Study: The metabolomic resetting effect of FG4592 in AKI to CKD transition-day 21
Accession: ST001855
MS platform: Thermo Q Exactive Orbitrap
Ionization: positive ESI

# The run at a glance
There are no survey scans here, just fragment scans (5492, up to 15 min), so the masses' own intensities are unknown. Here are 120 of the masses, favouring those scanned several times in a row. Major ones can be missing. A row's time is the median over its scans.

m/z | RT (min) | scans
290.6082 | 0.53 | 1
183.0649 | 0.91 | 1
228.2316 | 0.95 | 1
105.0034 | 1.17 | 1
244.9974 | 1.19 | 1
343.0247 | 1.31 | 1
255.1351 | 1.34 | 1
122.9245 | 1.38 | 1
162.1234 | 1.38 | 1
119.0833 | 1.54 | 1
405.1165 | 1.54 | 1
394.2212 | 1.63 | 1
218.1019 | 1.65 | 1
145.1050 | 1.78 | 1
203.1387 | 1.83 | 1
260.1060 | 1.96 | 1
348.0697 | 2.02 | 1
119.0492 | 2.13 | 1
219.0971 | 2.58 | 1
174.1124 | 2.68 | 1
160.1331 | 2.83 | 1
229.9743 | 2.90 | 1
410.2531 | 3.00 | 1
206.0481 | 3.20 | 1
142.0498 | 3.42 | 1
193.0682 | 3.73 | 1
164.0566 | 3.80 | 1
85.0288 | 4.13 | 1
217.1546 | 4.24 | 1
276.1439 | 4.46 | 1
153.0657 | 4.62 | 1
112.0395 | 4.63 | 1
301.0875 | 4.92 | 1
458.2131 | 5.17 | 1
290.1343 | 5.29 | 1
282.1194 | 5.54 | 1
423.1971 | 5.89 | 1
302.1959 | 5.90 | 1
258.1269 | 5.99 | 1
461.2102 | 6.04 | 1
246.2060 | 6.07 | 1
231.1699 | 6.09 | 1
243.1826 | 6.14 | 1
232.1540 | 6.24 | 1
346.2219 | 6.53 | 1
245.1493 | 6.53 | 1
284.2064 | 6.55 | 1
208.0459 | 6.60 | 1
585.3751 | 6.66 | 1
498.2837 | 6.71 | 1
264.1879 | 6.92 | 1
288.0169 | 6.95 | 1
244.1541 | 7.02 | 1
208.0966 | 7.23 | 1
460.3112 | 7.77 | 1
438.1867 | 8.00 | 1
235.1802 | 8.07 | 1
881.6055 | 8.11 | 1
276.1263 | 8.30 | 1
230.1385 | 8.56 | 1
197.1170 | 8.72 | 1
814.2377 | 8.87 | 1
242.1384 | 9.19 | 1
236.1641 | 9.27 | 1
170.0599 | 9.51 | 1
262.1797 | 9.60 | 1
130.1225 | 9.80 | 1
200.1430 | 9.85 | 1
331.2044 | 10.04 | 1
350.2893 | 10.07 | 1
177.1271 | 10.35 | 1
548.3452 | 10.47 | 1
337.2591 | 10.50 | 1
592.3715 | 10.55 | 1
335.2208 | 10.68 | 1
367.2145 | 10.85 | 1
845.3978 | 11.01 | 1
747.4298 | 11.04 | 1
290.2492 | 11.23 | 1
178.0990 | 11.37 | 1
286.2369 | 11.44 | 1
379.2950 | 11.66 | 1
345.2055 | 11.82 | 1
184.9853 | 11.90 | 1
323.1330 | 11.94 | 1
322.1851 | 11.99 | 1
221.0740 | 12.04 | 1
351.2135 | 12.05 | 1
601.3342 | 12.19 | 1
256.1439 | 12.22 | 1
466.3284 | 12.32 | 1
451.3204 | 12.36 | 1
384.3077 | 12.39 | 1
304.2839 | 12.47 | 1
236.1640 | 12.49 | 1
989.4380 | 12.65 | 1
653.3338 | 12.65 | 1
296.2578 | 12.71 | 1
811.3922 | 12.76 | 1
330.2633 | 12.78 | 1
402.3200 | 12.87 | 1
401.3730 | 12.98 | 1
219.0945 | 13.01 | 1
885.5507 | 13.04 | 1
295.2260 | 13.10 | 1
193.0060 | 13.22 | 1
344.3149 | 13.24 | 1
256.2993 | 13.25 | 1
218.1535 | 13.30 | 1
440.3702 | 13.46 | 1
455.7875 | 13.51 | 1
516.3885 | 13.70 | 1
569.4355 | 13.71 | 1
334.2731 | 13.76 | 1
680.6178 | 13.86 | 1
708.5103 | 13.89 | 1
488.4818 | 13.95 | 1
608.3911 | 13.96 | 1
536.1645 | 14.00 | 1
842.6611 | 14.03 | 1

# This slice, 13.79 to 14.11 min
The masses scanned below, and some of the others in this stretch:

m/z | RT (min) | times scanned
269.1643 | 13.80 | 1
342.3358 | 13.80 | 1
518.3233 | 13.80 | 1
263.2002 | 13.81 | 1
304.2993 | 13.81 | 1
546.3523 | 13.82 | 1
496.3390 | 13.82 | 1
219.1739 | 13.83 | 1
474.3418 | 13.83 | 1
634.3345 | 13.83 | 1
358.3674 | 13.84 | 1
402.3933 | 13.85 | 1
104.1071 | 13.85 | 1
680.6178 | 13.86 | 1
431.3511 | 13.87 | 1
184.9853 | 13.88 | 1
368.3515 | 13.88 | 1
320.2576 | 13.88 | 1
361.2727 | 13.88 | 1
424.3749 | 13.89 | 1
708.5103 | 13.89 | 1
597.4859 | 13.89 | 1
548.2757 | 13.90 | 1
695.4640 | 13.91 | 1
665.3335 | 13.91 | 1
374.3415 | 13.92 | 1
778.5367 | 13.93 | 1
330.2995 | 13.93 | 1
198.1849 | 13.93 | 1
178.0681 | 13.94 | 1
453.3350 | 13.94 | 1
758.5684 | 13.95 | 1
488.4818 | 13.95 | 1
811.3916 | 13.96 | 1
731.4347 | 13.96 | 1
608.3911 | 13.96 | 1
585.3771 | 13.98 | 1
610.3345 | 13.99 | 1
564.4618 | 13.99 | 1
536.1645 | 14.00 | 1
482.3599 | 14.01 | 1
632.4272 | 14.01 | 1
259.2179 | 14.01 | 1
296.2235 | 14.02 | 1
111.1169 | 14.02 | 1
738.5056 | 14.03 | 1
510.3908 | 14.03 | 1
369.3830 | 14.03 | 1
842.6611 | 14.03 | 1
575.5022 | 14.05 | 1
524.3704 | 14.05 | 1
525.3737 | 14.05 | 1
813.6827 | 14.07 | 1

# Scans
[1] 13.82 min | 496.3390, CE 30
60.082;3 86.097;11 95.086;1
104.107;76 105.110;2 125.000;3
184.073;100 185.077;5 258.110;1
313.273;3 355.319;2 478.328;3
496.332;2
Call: [M+H]+ of LPC 16:0, C24H50NO7P (rule-based lipid annotation). Branching and the place of the chain on the backbone are not determined.
Peak formulas, by exact mass: 86.097 C5H12N+; 104.107 C5H14NO+; 184.073 C5H15NO4P+

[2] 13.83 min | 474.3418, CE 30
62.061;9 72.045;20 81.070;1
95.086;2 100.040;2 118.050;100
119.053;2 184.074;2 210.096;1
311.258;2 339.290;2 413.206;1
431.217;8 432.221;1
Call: Tentative formulas, best first: C25H48NO7+ 0.82. Assuming C25H48NO7+: fragments: 118.050 C4H8NO3+, 72.045 C3H6NO+, 62.061 C2H8NO+.

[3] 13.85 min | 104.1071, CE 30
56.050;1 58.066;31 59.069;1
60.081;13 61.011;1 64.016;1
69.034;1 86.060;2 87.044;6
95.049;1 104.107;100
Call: Ion formula C5H14NO+; adduct and structure open. Possibly formed in the source. Confidence 1.00.
Peak formulas, by exact mass: 58.066 C3H8N+ loss of C2H6O; 60.081 C3H10N+ loss of C2H4O; 104.107 precursor

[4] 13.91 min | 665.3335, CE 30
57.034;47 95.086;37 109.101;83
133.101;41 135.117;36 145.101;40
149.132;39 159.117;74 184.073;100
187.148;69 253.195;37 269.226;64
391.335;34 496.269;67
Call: Low-mass fragments fit 159.117 C12H15+, 149.132 C11H17+, 145.101 C11H13+, 135.117 C10H15+, 133.101 C10H13+, 109.101 C8H13+, 95.086 C7H11+.

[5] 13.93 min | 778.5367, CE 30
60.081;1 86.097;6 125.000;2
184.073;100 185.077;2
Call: Fragments are those of a phosphatidylcholine. Mass fits PC 36:6, C44H76NO8P, as [M+H]+. Only the total of carbons and double bonds is known.
Peak formulas, by exact mass: 86.097 C5H12N+; 184.073 C5H15NO4P+

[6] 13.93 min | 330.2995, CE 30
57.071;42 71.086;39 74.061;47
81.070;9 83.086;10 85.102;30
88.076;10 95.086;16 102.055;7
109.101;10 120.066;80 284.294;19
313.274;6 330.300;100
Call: C19H40NO3+; most likely C19H39NO3 as [M+H]+. No structure assigned. Confidence 0.87. Class: Carboxylic acids and derivatives.
Peak formulas, by exact mass: 57.071 C4H9+; 71.086 C5H11+; 74.061 C3H8NO+; 81.070 C6H9+; 83.086 C6H11+; 85.102 C6H13+; 88.076 C4H10NO+; 95.086 C7H11+; 102.055 C4H8NO2+; 109.101 C8H13+; 120.066 C4H10NO3+; 284.294 C18H38NO+ loss of CH2O2; 313.274 C19H37O3+ loss of NH3; 330.300 precursor

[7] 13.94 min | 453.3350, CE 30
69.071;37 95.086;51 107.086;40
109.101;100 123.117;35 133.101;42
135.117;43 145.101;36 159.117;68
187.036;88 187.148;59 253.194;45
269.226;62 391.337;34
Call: Ion formula C30H45O3+; adduct and structure open. Confidence 0.92.
Peak formulas, by exact mass: 69.071 C5H9+; 95.086 C7H11+; 107.086 C8H11+; 109.101 C8H13+; 123.117 C9H15+; 133.101 C10H13+; 135.117 C10H15+; 145.101 C11H13+; 159.117 C12H15+; 187.148 C14H19+; 269.226 C20H29+; 391.337 C29H43+ loss of CH2O3

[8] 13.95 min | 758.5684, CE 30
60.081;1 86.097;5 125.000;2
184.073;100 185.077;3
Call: Level 3: PC 34:2 | C42H80NO8P | [M+H]+. Only the total of carbons and double bonds is known.
Peak formulas, by exact mass: 86.097 C5H12N+; 184.073 C5H15NO4P+

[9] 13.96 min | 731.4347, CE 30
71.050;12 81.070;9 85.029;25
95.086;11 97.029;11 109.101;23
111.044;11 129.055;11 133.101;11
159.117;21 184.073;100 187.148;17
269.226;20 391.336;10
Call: Low-mass fragments fit 159.117 C12H15+, 133.101 C10H13+, 129.055 C6H9O3+, 111.044 C6H7O2+, 109.101 C8H13+, 97.029 C5H5O2+, 95.086 C7H11+, 85.029 C4H5O2+, 81.070 C6H9+, 71.050 C4H7O+.

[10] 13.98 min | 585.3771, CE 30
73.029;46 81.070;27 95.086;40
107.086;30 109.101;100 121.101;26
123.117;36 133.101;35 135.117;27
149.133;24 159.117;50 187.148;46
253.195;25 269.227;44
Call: Best ion formula, uncertain: C35H53O7+. Confidence 0.78.
Peak formulas, by exact mass: 73.029 C3H5O2+; 81.070 C6H9+; 95.086 C7H11+; 107.086 C8H11+; 109.101 C8H13+; 121.101 C9H13+; 123.117 C9H15+; 133.101 C10H13+; 135.117 C10H15+; 149.133 C11H17+; 159.117 C12H15+; 187.148 C14H19+; 253.195 C19H25+; 269.227 C20H29+

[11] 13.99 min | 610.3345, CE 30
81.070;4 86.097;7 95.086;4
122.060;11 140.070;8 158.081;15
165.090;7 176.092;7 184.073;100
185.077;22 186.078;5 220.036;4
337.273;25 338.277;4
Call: Low-mass fragments fit 158.081 C7H12NO3+, 122.060 C7H8NO+, 86.097 C5H12N+.

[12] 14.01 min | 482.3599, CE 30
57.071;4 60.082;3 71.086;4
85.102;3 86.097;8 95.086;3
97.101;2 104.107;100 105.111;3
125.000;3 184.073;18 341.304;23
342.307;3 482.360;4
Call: [M+H]+ of LPC O-16:0, C24H52NO6P; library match, given at the level the spectrum supports. The spectrum gives chain length, not branching or attachment site.
Peak formulas, by exact mass: 57.071 C4H9+; 60.082 C3H10N+; 71.086 C5H11+; 85.102 C6H13+; 86.097 C5H12N+; 104.107 C5H14NO+; 125.000 C2H6O4P+; 184.073 C5H15NO4P+; 482.360 precursor

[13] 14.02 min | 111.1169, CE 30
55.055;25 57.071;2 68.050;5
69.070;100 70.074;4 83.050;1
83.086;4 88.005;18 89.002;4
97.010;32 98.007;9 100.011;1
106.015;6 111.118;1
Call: Ion formula C8H15+; adduct and structure open. Confidence 0.99.
Peak formulas, by exact mass: 55.055 C4H7+ loss of C4H8; 69.070 C5H9+ loss of C3H6; 111.118 precursor

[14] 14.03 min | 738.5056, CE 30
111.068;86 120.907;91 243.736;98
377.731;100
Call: Best ion formula, uncertain: C39H74NNaO8P+. A better scan would help confirm this. Some main peaks are unassigned, so the spectrum may be mixed.

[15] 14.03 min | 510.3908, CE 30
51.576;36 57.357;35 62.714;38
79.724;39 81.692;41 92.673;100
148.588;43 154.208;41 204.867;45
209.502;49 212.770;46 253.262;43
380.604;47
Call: Ion formula C26H57NO6P+; adduct and structure open. A better scan would help confirm this. Some main peaks are unassigned, so the spectrum may be mixed.

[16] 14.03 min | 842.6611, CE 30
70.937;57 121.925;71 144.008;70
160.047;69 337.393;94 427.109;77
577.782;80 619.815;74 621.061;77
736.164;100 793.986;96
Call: Ion formula C48H93NO8P+; adduct and structure open. A better scan would help confirm this. Some main peaks are unassigned, so the spectrum may be mixed.

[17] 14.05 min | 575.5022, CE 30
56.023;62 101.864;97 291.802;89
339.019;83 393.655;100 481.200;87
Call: Ion formula C37H67O4+; adduct and structure open. A better scan would help confirm this. Some main peaks are unassigned, so the spectrum may be mixed.

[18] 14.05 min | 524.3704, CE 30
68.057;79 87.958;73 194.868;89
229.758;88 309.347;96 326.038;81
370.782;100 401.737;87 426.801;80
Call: Best ion formula, uncertain: C26H55NO7P+. Some main peaks are unassigned, so the spectrum may be mixed.

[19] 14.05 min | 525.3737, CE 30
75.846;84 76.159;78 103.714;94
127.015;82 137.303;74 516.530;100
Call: Best ion formula, uncertain: C26H55NO7P+. The selected precursor is its M+1 isotope peak.

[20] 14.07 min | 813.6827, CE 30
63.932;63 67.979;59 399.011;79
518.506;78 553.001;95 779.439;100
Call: Ion formula C47H94N2O6P+; adduct and structure open. A better scan would help confirm this. Some main peaks are unassigned, so the spectrum may be mixed.

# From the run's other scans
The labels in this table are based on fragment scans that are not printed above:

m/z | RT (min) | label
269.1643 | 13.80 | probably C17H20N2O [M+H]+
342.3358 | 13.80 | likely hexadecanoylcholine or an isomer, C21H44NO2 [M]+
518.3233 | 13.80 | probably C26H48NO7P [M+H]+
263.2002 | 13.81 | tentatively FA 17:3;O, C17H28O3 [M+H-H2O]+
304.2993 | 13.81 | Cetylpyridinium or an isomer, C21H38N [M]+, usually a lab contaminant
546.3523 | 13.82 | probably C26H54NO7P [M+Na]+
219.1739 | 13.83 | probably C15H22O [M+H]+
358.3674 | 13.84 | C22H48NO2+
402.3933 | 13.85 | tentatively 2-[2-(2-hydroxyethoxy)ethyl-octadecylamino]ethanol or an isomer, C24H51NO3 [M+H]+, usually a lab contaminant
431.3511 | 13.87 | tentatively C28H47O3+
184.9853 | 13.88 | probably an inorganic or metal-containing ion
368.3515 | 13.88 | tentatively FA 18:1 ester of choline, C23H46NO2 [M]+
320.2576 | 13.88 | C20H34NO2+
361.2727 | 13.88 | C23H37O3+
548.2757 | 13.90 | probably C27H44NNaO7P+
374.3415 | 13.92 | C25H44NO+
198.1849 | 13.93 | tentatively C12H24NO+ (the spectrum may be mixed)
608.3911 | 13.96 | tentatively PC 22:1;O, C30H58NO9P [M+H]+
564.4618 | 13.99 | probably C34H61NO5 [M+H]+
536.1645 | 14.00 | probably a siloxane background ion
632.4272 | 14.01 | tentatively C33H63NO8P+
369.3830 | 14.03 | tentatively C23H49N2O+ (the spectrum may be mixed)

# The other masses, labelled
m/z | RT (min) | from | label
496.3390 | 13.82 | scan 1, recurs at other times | LPC 16:0, C24H50NO7P [M+H]+ (perhaps background, or a peak's tail)
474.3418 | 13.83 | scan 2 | unknown
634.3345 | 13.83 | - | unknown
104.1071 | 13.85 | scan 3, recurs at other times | C5H14NO+ (perhaps background, or a peak's tail)
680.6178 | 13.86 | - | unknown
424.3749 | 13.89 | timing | probably [M+Na]+ of the molecule that gives 402.3933 (C24H51NO3), usually a lab contaminant
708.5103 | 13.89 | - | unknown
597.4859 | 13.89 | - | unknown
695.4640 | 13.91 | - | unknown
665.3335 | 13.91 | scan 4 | unknown
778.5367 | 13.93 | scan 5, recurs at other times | PC 36:6, C44H76NO8P [M+H]+ (perhaps background, or a peak's tail)
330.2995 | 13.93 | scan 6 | probably C19H39NO3 [M+H]+
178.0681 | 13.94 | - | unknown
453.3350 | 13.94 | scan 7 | C30H45O3+
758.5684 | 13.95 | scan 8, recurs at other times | PC 34:2, C42H80NO8P [M+H]+ (perhaps background, or a peak's tail)
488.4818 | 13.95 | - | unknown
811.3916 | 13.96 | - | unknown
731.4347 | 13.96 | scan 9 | unknown
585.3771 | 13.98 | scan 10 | tentatively C35H53O7+
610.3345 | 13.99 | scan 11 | unknown
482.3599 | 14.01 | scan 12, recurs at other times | putatively LPC O-16:0, C24H52NO6P [M+H]+ (perhaps background, or a peak's tail)
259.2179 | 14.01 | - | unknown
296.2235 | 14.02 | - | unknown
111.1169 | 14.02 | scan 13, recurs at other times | C8H15+ (perhaps background, or a peak's tail)
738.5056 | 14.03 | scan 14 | tentatively C39H74NNaO8P+ (the spectrum may be mixed)
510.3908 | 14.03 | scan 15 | probably C26H57NO6P+ (the spectrum may be mixed)
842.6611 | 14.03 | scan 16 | probably C48H93NO8P+ (the spectrum may be mixed)
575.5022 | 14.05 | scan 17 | probably C37H67O4+ (the spectrum may be mixed)
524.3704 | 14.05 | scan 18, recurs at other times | tentatively C26H55NO7P+ (the spectrum may be mixed) (perhaps background, or a peak's tail)
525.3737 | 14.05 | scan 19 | perhaps an isotope peak of C26H55NO7P+
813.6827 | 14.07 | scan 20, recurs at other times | probably C47H94N2O6P+ (the spectrum may be mixed) (perhaps background, or a peak's tail)

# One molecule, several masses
- At 13.85 min, 2 masses probably come from one molecule, tentatively 2-[2-(2-hydroxyethoxy)ethyl-octadecylamino]ethanol or an isomer (C24H51NO3), usually a lab contaminant: 402.3933 [M+H]+ and 424.3749 [M+Na]+.